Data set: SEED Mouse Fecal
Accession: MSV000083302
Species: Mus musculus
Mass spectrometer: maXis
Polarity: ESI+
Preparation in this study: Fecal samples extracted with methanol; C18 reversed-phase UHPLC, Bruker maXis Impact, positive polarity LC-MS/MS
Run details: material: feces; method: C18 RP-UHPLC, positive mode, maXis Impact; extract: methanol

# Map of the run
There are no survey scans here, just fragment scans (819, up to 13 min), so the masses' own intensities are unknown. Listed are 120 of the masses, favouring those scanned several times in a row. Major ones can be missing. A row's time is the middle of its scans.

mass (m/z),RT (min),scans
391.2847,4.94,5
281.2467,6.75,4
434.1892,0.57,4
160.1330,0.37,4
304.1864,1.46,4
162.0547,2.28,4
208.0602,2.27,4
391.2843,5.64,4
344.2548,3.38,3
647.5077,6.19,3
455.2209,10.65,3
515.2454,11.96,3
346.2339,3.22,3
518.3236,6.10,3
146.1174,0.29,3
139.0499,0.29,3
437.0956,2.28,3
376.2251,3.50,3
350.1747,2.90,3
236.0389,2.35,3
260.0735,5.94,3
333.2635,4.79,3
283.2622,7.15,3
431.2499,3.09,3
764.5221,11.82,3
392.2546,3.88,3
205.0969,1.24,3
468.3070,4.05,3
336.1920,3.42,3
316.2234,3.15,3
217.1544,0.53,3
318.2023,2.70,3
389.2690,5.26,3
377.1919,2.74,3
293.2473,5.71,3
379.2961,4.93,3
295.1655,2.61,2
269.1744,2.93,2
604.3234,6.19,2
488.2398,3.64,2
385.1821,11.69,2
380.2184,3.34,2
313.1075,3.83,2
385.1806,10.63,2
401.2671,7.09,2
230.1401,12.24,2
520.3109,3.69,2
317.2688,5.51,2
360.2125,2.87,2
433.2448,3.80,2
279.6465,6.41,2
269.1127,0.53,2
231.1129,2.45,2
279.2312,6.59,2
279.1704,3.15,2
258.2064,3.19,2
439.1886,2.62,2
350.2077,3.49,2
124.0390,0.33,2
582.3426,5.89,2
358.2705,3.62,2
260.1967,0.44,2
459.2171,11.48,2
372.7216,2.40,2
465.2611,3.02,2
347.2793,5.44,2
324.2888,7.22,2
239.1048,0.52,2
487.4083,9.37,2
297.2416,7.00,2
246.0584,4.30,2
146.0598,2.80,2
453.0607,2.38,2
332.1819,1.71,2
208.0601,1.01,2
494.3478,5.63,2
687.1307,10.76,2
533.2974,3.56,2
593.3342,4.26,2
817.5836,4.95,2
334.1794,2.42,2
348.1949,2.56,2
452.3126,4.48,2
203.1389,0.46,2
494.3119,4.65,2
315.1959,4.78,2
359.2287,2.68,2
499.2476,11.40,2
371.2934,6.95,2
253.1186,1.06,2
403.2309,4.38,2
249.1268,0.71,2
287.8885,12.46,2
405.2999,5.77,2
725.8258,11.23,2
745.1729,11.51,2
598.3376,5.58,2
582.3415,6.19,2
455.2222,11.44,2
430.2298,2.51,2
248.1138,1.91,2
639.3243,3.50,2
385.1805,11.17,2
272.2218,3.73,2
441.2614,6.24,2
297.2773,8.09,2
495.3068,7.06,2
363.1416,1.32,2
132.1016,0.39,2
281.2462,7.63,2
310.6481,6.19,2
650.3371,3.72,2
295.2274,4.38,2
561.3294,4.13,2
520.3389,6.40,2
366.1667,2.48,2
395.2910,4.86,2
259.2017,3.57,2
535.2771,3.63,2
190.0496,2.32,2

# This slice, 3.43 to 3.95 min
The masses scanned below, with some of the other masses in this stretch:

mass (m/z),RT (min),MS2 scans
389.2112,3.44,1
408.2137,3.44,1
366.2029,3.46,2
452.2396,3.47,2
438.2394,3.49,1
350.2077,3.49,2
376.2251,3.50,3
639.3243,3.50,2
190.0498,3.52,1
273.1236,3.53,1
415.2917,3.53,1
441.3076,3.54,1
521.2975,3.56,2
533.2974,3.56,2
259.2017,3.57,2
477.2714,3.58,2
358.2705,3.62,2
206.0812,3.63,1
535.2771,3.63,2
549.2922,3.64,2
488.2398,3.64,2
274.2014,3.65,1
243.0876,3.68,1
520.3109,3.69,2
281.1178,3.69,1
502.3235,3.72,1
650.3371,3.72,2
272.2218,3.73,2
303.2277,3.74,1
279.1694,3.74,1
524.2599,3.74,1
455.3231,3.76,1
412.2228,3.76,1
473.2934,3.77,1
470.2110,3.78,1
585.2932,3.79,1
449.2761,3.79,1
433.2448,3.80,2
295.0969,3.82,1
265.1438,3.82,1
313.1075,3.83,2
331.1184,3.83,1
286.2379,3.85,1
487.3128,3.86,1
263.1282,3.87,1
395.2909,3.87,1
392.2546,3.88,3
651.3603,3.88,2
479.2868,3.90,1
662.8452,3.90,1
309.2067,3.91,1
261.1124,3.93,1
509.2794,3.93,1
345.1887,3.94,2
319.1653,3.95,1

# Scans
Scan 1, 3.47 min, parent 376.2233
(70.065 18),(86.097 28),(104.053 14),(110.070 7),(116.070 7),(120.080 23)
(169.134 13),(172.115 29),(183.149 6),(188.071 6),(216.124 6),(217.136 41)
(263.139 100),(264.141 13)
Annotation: Ion formula probably C17H34N3O4S+. A better scan would help confirm this. Confidence 0.72.

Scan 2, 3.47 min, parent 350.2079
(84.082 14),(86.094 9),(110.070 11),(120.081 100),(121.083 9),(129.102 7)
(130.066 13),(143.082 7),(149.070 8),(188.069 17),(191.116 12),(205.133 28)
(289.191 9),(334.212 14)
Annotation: C18H28N3O4+; most likely C18H27N3O4 as [M+H]+. No structure assigned. A better scan would help confirm this. Confidence 0.89.
Possible structures for C18H27N3O4 [M+H]+ (probability): Ala-Phe-Ile, CCC(C)C(NC(=O)C(Cc1ccccc1)NC(=O)C(C)N)C(=O)O 5%; Ala-Phe-Leu, CC(C)CC(NC(=O)C(Cc1ccccc1)NC(=O)C(C)N)C(=O)O 4%; Phe-Ala-Ile, CCC(C)C(NC(=O)C(C)NC(=O)C(N)Cc1ccccc1)C(=O)O 4%; none of these 87%

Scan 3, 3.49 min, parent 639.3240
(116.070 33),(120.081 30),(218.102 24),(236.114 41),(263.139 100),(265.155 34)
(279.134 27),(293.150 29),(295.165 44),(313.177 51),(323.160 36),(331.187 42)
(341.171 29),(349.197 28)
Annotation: Ion formula probably C30H47N4O11+. Confidence 0.64.
Possible structures for C30H46N4O11 [M+H]+ (probability): CC(C)CC(NC(=O)C(NCC(=O)C(O)C(O)C(O)CO)C(C)O)C(=O)NC(Cc1ccccc1)C(=O)N1CCCC1C(=O)O (in silico) 14%; none of these 86%

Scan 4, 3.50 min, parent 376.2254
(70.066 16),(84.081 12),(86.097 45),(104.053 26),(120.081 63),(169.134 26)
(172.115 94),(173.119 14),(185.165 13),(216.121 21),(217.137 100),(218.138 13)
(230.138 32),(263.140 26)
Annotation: Tentatively Met-Leu-Leu, CSCCC(N)C(=O)NC(CC(C)C)C(=O)NC(CC(C)C)C(=O)O or a related isomer (C17H33N3O4S, [M+H]+). A better scan would help confirm this. Confidence 0.51.

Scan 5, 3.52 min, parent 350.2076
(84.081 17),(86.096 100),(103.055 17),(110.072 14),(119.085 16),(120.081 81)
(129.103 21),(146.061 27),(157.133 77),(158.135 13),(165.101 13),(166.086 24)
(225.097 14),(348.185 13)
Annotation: Peaks explained: 166.086 C9H12NO2+, 157.133 C8H17N2O+, 129.103 C6H13N2O+, 120.081 C8H10N+, 86.096 C5H12N+, 84.081 C5H10N+. C18H28N3O4+; most likely C18H27N3O4 as [M+H]+. No structure assigned. Confidence 0.98.
Possible structures for C18H27N3O4 [M+H]+ (probability): Leu-Ala-Phe, CC(C)CC(N)C(=O)NC(C)C(=O)NC(Cc1ccccc1)C(=O)O 10%; Ala-Leu-Phe, CC(C)CC(NC(=O)C(C)N)C(=O)NC(Cc1ccccc1)C(=O)O 9%; Ala-Ile-Phe, CCC(C)C(NC(=O)C(C)N)C(=O)NC(Cc1ccccc1)C(=O)O 6%; Ala-Phe-Leu, CC(C)CC(NC(=O)C(Cc1ccccc1)NC(=O)C(C)N)C(=O)O 4%; none of these 71%

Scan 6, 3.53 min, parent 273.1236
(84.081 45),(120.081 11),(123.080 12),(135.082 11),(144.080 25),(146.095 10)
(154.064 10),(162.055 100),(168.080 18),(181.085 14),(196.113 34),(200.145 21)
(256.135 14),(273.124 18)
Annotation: Ion formula probably C15H17N2O3+. Confidence 0.54.

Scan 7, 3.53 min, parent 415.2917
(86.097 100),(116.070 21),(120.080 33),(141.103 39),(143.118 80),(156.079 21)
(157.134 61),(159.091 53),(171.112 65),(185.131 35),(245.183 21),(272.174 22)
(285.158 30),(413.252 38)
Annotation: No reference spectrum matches. No formula scored well. Low-mass fragments fit 159.091 C10H11N2+, 157.134 C8H17N2O+, 141.103 C7H13N2O+, 120.080 C8H10N+, 86.097 C5H12N+. Possible markers: 159.091 (tryptophan immonium), 120.080 (phenylalanine immonium), 86.097 (leucine or isoleucine immonium).

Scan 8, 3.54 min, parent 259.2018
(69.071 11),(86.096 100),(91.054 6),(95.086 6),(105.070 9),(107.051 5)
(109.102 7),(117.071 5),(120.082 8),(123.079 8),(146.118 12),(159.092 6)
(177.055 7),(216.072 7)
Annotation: Fragments: 146.118 C7H16NO2+, 105.070 C8H9+, 86.096 C5H12N+, 69.071 C5H9+. Ion formula probably C13H27N2O3+. Confidence 0.56. Class: Carboxylic acids and derivatives.
Possible structures for C13H26N2O3 [M+H]+ (probability): Leu-leu-ome, COC(=O)C(CC(C)C)NC(=O)C(N)CC(C)C 15%; none of these 85%

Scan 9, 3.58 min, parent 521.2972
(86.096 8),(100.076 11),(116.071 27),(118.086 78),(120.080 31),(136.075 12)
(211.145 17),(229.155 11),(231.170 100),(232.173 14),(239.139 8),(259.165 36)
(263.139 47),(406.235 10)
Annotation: Peaks explained: 263.139 C14H19N2O3+, 259.165 C12H23N2O4+, 231.170 C11H23N2O3+, 118.086 C5H12NO2+. Ion formula probably C26H41N4O7+. Confidence 0.51.

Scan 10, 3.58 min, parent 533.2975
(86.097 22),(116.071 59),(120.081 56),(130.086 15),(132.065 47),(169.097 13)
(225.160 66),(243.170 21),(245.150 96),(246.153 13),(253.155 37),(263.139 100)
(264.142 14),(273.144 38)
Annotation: Assigned ions: 263.139 C14H19N2O3+, 245.150 C11H21N2O4+, 225.160 C12H21N2O2+. C27H41N4O7+; most likely C27H40N4O7 as [M+H]+. No structure assigned. Confidence 0.73.

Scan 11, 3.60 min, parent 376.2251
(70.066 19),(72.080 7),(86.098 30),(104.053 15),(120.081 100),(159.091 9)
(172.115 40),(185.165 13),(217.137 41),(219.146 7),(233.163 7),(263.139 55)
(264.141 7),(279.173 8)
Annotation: C17H34N3O4S+; most likely C17H33N3O4S as [M+H]+. No structure assigned. A better scan would help confirm this. Confidence 0.78.

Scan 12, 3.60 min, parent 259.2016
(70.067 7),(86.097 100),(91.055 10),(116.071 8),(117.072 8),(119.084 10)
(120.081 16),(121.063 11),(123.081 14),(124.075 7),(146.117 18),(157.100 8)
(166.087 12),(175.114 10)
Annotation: Ion formula probably C13H27N2O3+. Confidence 0.52.
Possible structures for C13H26N2O3 [M+H]+ (probability): Leu-leu-ome, COC(=O)C(CC(C)C)NC(=O)C(N)CC(C)C 15%; none of these 85%

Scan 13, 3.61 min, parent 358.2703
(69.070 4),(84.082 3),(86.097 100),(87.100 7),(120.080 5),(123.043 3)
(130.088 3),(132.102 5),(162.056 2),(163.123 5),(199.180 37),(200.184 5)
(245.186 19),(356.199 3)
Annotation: Assigned product ions: 199.180 C11H23N2O+, 86.097 C5H12N+. C18H36N3O4+; most likely C18H35N3O4 as [M+H]+. No structure assigned. Confidence 0.94.
Possible structures for C18H35N3O4 [M+H]+ (probability): Leu-leu-leu, CC(C)CC(N)C(=O)NC(CC(C)C)C(=O)NC(CC(C)C)C(=O)O 15%; Ile-Ile-Ile, CCC(C)C(N)C(=O)NC(C(=O)NC(C(=O)O)C(C)CC)C(C)CC 4%; none of these 81%

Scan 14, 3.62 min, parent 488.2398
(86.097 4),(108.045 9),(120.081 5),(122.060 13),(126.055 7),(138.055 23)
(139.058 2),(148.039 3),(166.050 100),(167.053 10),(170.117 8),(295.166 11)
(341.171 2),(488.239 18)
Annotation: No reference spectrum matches. No formula scored well. Low-mass fragments fit 126.055 C6H8NO2+, 120.081 C8H10N+, 108.045 C6H6NO+.

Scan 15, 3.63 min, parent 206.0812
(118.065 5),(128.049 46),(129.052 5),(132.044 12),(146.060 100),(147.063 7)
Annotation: Assigned ions: 146.060 C9H8NO+, 128.049 C9H6N+. Tentatively Methyl oxindole-3-acetate, COC(=O)CC1C(=O)Nc2ccccc21 (C11H11NO3, [M+H]+). Confidence 0.70.
Possible structures for C11H11NO3 [M+H]+ (probability): Methyl oxindole-3-acetate, COC(=O)CC1C(=O)Nc2ccccc21 70%; 2-(4-oxo-2,3-dihydro-1H-quinolin-2-yl)acetic acid, O=C(O)CC1CC(=O)c2ccccc2N1 4%; none of these 26%

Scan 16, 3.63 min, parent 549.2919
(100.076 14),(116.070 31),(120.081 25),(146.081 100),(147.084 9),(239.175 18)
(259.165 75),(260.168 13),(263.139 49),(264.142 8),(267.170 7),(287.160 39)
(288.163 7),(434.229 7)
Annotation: Peaks explained: 259.165 C12H23N2O4+, 146.081 C6H12NO3+. Ion formula probably C27H41N4O8+. Confidence 0.63.

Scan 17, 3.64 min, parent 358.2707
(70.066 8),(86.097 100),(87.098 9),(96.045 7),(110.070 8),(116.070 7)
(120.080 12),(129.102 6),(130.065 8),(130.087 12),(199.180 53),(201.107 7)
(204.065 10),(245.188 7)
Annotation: Fragments: 199.180 C11H23N2O+, 130.065 C9H8N+, 120.080 C8H10N+, 86.097 C5H12N+. Tentatively Leu-leu-leu, CC(C)CC(N)C(=O)NC(CC(C)C)C(=O)NC(CC(C)C)C(=O)O or a related isomer (C18H35N3O4, [M+H]+). Confidence 0.51.
Possible structures for C18H35N3O4 [M+H]+ (probability): Leu-leu-leu, CC(C)CC(N)C(=O)NC(CC(C)C)C(=O)NC(CC(C)C)C(=O)O 19%; Ile-Ile-Ile, CCC(C)C(N)C(=O)NC(C(=O)NC(C(=O)O)C(C)CC)C(C)CC 5%; none of these 76%

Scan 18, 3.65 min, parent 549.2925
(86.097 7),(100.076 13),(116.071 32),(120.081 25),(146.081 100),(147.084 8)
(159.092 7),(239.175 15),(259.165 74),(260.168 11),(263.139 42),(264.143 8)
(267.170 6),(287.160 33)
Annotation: Assigned ions: 263.139 C14H19N2O3+, 259.165 C12H23N2O4+, 146.081 C6H12NO3+. Ion formula probably C27H41N4O8+. Confidence 0.63.

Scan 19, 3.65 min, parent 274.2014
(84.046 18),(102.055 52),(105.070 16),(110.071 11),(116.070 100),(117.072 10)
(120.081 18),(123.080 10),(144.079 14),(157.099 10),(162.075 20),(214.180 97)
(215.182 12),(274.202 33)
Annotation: Assigned ions: 214.180 C12H24NO2+, 116.070 C5H10NO2+. C14H28NO4+; most likely C14H27NO4 as [M+H]+. No structure assigned. Confidence 0.84. Class: Carboxylic acids and derivatives.

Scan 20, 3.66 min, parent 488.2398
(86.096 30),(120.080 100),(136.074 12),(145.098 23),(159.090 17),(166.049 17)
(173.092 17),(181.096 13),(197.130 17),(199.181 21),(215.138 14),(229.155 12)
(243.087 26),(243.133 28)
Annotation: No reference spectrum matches. No formula scored well. Low-mass fragments fit 120.080 C8H10N+, 86.096 C5H12N+. Possible markers: 120.080 (phenylalanine immonium), 86.096 (leucine or isoleucine immonium).

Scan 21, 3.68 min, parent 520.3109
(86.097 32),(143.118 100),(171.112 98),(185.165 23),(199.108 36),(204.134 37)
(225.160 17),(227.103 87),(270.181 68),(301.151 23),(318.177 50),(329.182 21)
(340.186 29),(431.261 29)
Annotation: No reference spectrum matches. No formula scored well. Low-mass fragments fit 143.118 C7H15N2O+, 86.097 C5H12N+. Possible markers: 86.097 (leucine or isoleucine immonium).

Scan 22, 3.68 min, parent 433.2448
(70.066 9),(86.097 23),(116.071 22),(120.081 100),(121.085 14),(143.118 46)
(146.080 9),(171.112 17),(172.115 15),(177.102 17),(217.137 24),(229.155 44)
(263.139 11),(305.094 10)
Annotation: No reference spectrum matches. No formula scored well. Low-mass fragments fit 143.118 C7H15N2O+, 120.081 C8H10N+, 116.071 C5H10NO2+, 86.097 C5H12N+. Possible markers: 120.081 (phenylalanine immonium), 86.097 (leucine or isoleucine immonium).

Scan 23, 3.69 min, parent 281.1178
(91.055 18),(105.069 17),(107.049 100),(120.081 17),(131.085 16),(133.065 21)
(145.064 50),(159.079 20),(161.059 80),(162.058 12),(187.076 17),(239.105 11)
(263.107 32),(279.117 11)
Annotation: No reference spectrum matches. No formula scored well. Mass differences fit H2O to 263.107. Low-mass fragments fit 131.085 C10H11+, 120.081 C8H10N+, 105.069 C8H9+, 91.055 C7H7+. Possible markers: 120.081 (phenylalanine immonium), 91.055 (benzyl or tropylium).

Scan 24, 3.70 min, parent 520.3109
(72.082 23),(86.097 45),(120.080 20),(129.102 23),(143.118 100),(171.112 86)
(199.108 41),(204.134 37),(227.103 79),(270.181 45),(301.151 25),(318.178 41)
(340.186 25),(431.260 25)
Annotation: Ion formula probably C25H46NO10+. This spectrum alone may not be enough to confirm it. Some main peaks are unassigned, so the spectrum may be mixed.

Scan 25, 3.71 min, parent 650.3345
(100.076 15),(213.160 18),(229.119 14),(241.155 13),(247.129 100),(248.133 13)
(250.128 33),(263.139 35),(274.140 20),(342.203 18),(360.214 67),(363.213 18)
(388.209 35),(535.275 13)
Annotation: C31H48N5O10+; most likely C31H47N5O10 as [M+H]+. No structure assigned. A better scan would help confirm this. Confidence 0.73.

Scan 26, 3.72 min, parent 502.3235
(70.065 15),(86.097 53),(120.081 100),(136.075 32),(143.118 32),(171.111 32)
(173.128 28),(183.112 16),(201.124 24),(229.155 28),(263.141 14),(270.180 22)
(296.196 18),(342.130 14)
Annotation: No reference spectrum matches. No formula scored well. Low-mass fragments fit 120.081 C8H10N+, 86.097 C5H12N+, 70.065 C4H8N+. Possible markers: 120.081 (phenylalanine immonium), 86.097 (leucine or isoleucine immonium).

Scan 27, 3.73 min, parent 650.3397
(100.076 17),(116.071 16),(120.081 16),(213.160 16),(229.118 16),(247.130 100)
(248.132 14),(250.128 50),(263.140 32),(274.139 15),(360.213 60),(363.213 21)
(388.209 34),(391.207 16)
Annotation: Fragments: 363.213 C16H31N2O7+, 360.213 C16H30N3O6+, 263.140 C14H19N2O3+, 247.130 C10H19N2O5+, 116.071 C5H10NO2+, 100.076 C5H10NO+. C31H48N5O10+; most likely C31H47N5O10 as [M+H]+. No structure assigned. Confidence 0.80. Class: Carboxylic acids and derivatives.

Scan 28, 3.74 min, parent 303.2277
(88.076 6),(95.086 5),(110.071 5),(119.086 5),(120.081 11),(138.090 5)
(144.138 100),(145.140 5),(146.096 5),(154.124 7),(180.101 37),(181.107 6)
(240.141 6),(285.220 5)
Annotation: C15H31N2O4+; most likely C15H30N2O4 as [M+H]+. No structure assigned. A better scan would help confirm this. Confidence 0.89.

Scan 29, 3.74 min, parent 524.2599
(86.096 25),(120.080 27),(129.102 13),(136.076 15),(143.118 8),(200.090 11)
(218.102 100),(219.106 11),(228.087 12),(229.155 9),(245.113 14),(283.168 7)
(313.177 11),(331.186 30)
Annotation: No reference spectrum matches. No formula scored well. Low-mass fragments fit 136.076 C8H10NO+, 120.080 C8H10N+, 86.096 C5H12N+. Possible markers: 120.080 (phenylalanine immonium), 86.096 (leucine or isoleucine immonium).

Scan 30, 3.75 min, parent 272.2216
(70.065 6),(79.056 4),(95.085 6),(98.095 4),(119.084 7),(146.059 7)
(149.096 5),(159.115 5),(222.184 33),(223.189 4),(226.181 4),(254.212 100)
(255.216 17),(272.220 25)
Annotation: Ion formula probably C15H30NO3+. A better scan would help confirm this. Confidence 0.84.

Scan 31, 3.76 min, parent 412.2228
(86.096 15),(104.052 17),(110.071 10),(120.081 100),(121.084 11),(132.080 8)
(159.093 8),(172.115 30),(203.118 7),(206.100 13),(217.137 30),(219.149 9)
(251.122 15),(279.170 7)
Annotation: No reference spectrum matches. No formula scored well. Low-mass fragments fit 120.081 C8H10N+, 86.096 C5H12N+. Possible markers: 120.081 (phenylalanine immonium).

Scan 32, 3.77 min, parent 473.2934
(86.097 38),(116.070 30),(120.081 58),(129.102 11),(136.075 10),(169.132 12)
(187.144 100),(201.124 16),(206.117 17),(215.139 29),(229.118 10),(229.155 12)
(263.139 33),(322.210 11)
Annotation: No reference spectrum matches. No formula scored well. Low-mass fragments fit 120.081 C8H10N+, 116.070 C5H10NO2+, 86.097 C5H12N+. Possible markers: 120.081 (phenylalanine immonium), 86.097 (leucine or isoleucine immonium).

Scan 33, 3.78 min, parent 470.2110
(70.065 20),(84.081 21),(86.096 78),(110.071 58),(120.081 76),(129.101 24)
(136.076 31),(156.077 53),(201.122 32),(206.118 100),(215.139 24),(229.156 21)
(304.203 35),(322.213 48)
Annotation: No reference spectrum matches. Tentative formulas, best first: C25H32N3O4S+ 0.08. Low-mass fragments fit 136.076 C8H10NO+, 120.081 C8H10N+, 110.071 C5H8N3+, 86.096 C5H12N+, 84.081 C5H10N+. Possible markers: 136.076 (tyrosine immonium), 120.081 (phenylalanine immonium), 110.071 (histidine immonium).

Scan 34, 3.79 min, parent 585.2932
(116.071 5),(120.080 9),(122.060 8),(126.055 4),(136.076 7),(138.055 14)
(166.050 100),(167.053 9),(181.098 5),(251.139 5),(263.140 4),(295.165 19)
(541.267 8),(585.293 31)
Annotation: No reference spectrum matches. No formula scored well. Low-mass fragments fit 138.055 C7H8NO2+, 120.080 C8H10N+, 116.071 C5H10NO2+.

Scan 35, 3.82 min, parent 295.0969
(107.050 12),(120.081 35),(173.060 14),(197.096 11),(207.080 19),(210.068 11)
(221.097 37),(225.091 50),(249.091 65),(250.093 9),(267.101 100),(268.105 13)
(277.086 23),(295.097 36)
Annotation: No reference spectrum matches. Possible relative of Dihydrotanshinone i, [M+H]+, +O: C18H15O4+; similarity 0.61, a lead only. No formula scored well. Mass differences fit H2O to 277.086, CO to 267.101, CH2O2 to 249.091, C2H2O3 to 221.097. Low-mass fragments fit 120.081 C8H10N+, 107.050 C7H7O+. Possible markers: 120.081 (phenylalanine immonium).

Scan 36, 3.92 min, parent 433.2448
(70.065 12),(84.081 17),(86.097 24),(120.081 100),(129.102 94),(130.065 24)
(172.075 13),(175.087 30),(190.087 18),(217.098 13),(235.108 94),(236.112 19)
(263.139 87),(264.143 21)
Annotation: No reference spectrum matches. No formula scored well. Low-mass fragments fit 130.065 C9H8N+, 120.081 C8H10N+, 86.097 C5H12N+, 84.081 C5H10N+, 70.065 C4H8N+. Possible markers: 130.065 (indole methylene), 120.081 (phenylalanine immonium), 86.097 (leucine or isoleucine immonium).

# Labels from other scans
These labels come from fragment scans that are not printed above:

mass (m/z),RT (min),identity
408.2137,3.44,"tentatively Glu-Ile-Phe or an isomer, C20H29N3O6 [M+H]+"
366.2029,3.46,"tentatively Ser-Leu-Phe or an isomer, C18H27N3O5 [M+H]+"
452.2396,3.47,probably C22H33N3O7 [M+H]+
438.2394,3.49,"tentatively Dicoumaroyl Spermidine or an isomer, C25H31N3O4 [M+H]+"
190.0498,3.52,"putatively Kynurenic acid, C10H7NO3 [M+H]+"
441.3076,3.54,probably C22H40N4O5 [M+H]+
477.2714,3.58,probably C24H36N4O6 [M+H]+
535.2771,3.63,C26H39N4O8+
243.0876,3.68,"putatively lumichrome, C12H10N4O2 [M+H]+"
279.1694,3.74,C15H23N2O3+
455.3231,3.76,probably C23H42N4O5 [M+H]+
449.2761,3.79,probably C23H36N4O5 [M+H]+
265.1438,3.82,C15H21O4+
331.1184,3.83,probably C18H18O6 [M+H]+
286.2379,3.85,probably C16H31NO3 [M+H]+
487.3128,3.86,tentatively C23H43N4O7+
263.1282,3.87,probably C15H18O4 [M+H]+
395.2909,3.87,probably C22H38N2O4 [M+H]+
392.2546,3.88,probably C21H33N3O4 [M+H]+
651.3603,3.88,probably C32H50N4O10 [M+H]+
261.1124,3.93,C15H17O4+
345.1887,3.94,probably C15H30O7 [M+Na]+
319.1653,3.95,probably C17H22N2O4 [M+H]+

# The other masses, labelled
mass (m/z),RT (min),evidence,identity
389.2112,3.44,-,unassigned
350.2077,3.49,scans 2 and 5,probably C18H27N3O4 [M+H]+
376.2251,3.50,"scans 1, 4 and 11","tentatively Met-Leu-Leu or an isomer, C17H33N3O4S [M+H]+"
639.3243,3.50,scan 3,tentatively C30H47N4O11+
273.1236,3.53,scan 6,tentatively C15H17N2O3+
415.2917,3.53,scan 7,unassigned
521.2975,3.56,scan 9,tentatively C26H41N4O7+
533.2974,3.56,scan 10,probably C27H40N4O7 [M+H]+
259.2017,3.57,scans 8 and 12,tentatively C13H27N2O3+
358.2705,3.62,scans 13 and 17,"tentatively Leu-leu-leu or an isomer, C18H35N3O4 [M+H]+"
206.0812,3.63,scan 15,"tentatively Methyl oxindole-3-acetate, C11H11NO3 [M+H]+"
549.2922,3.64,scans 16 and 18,tentatively C27H41N4O8+
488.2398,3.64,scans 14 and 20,unassigned
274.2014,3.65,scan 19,probably C14H27NO4 [M+H]+
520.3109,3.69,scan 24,tentatively C25H46NO10+ (the spectrum may be mixed)
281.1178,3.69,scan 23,unassigned
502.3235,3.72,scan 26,unassigned
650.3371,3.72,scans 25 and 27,probably C31H47N5O10 [M+H]+
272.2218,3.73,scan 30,tentatively C15H30NO3+
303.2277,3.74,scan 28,probably C15H30N2O4 [M+H]+
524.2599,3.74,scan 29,unassigned
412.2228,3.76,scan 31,unassigned
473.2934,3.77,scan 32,unassigned
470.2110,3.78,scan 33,unassigned
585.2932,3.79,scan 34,unassigned
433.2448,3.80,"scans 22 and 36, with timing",probably [M+K]+ of the molecule that gives 395.2909 (C22H38N2O4)
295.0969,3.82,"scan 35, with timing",probably [M+H-2H2O]+ of the molecule that gives 331.1184 (C18H18O6)
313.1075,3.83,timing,probably [M+H-H2O]+ of the molecule that gives 331.1184 (C18H18O6)
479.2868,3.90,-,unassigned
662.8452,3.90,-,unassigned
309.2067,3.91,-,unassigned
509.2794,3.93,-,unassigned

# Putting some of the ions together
- At 3.83 min, 3 masses probably come from one molecule, C18H18O6: 331.1184 [M+H]+, 313.1075 [M+H-H2O]+ and 295.0969 [M+H-2H2O]+.
- At 3.87 min, 2 masses probably come from one molecule, C22H38N2O4: 395.2909 [M+H]+ and 433.2448 [M+K]+.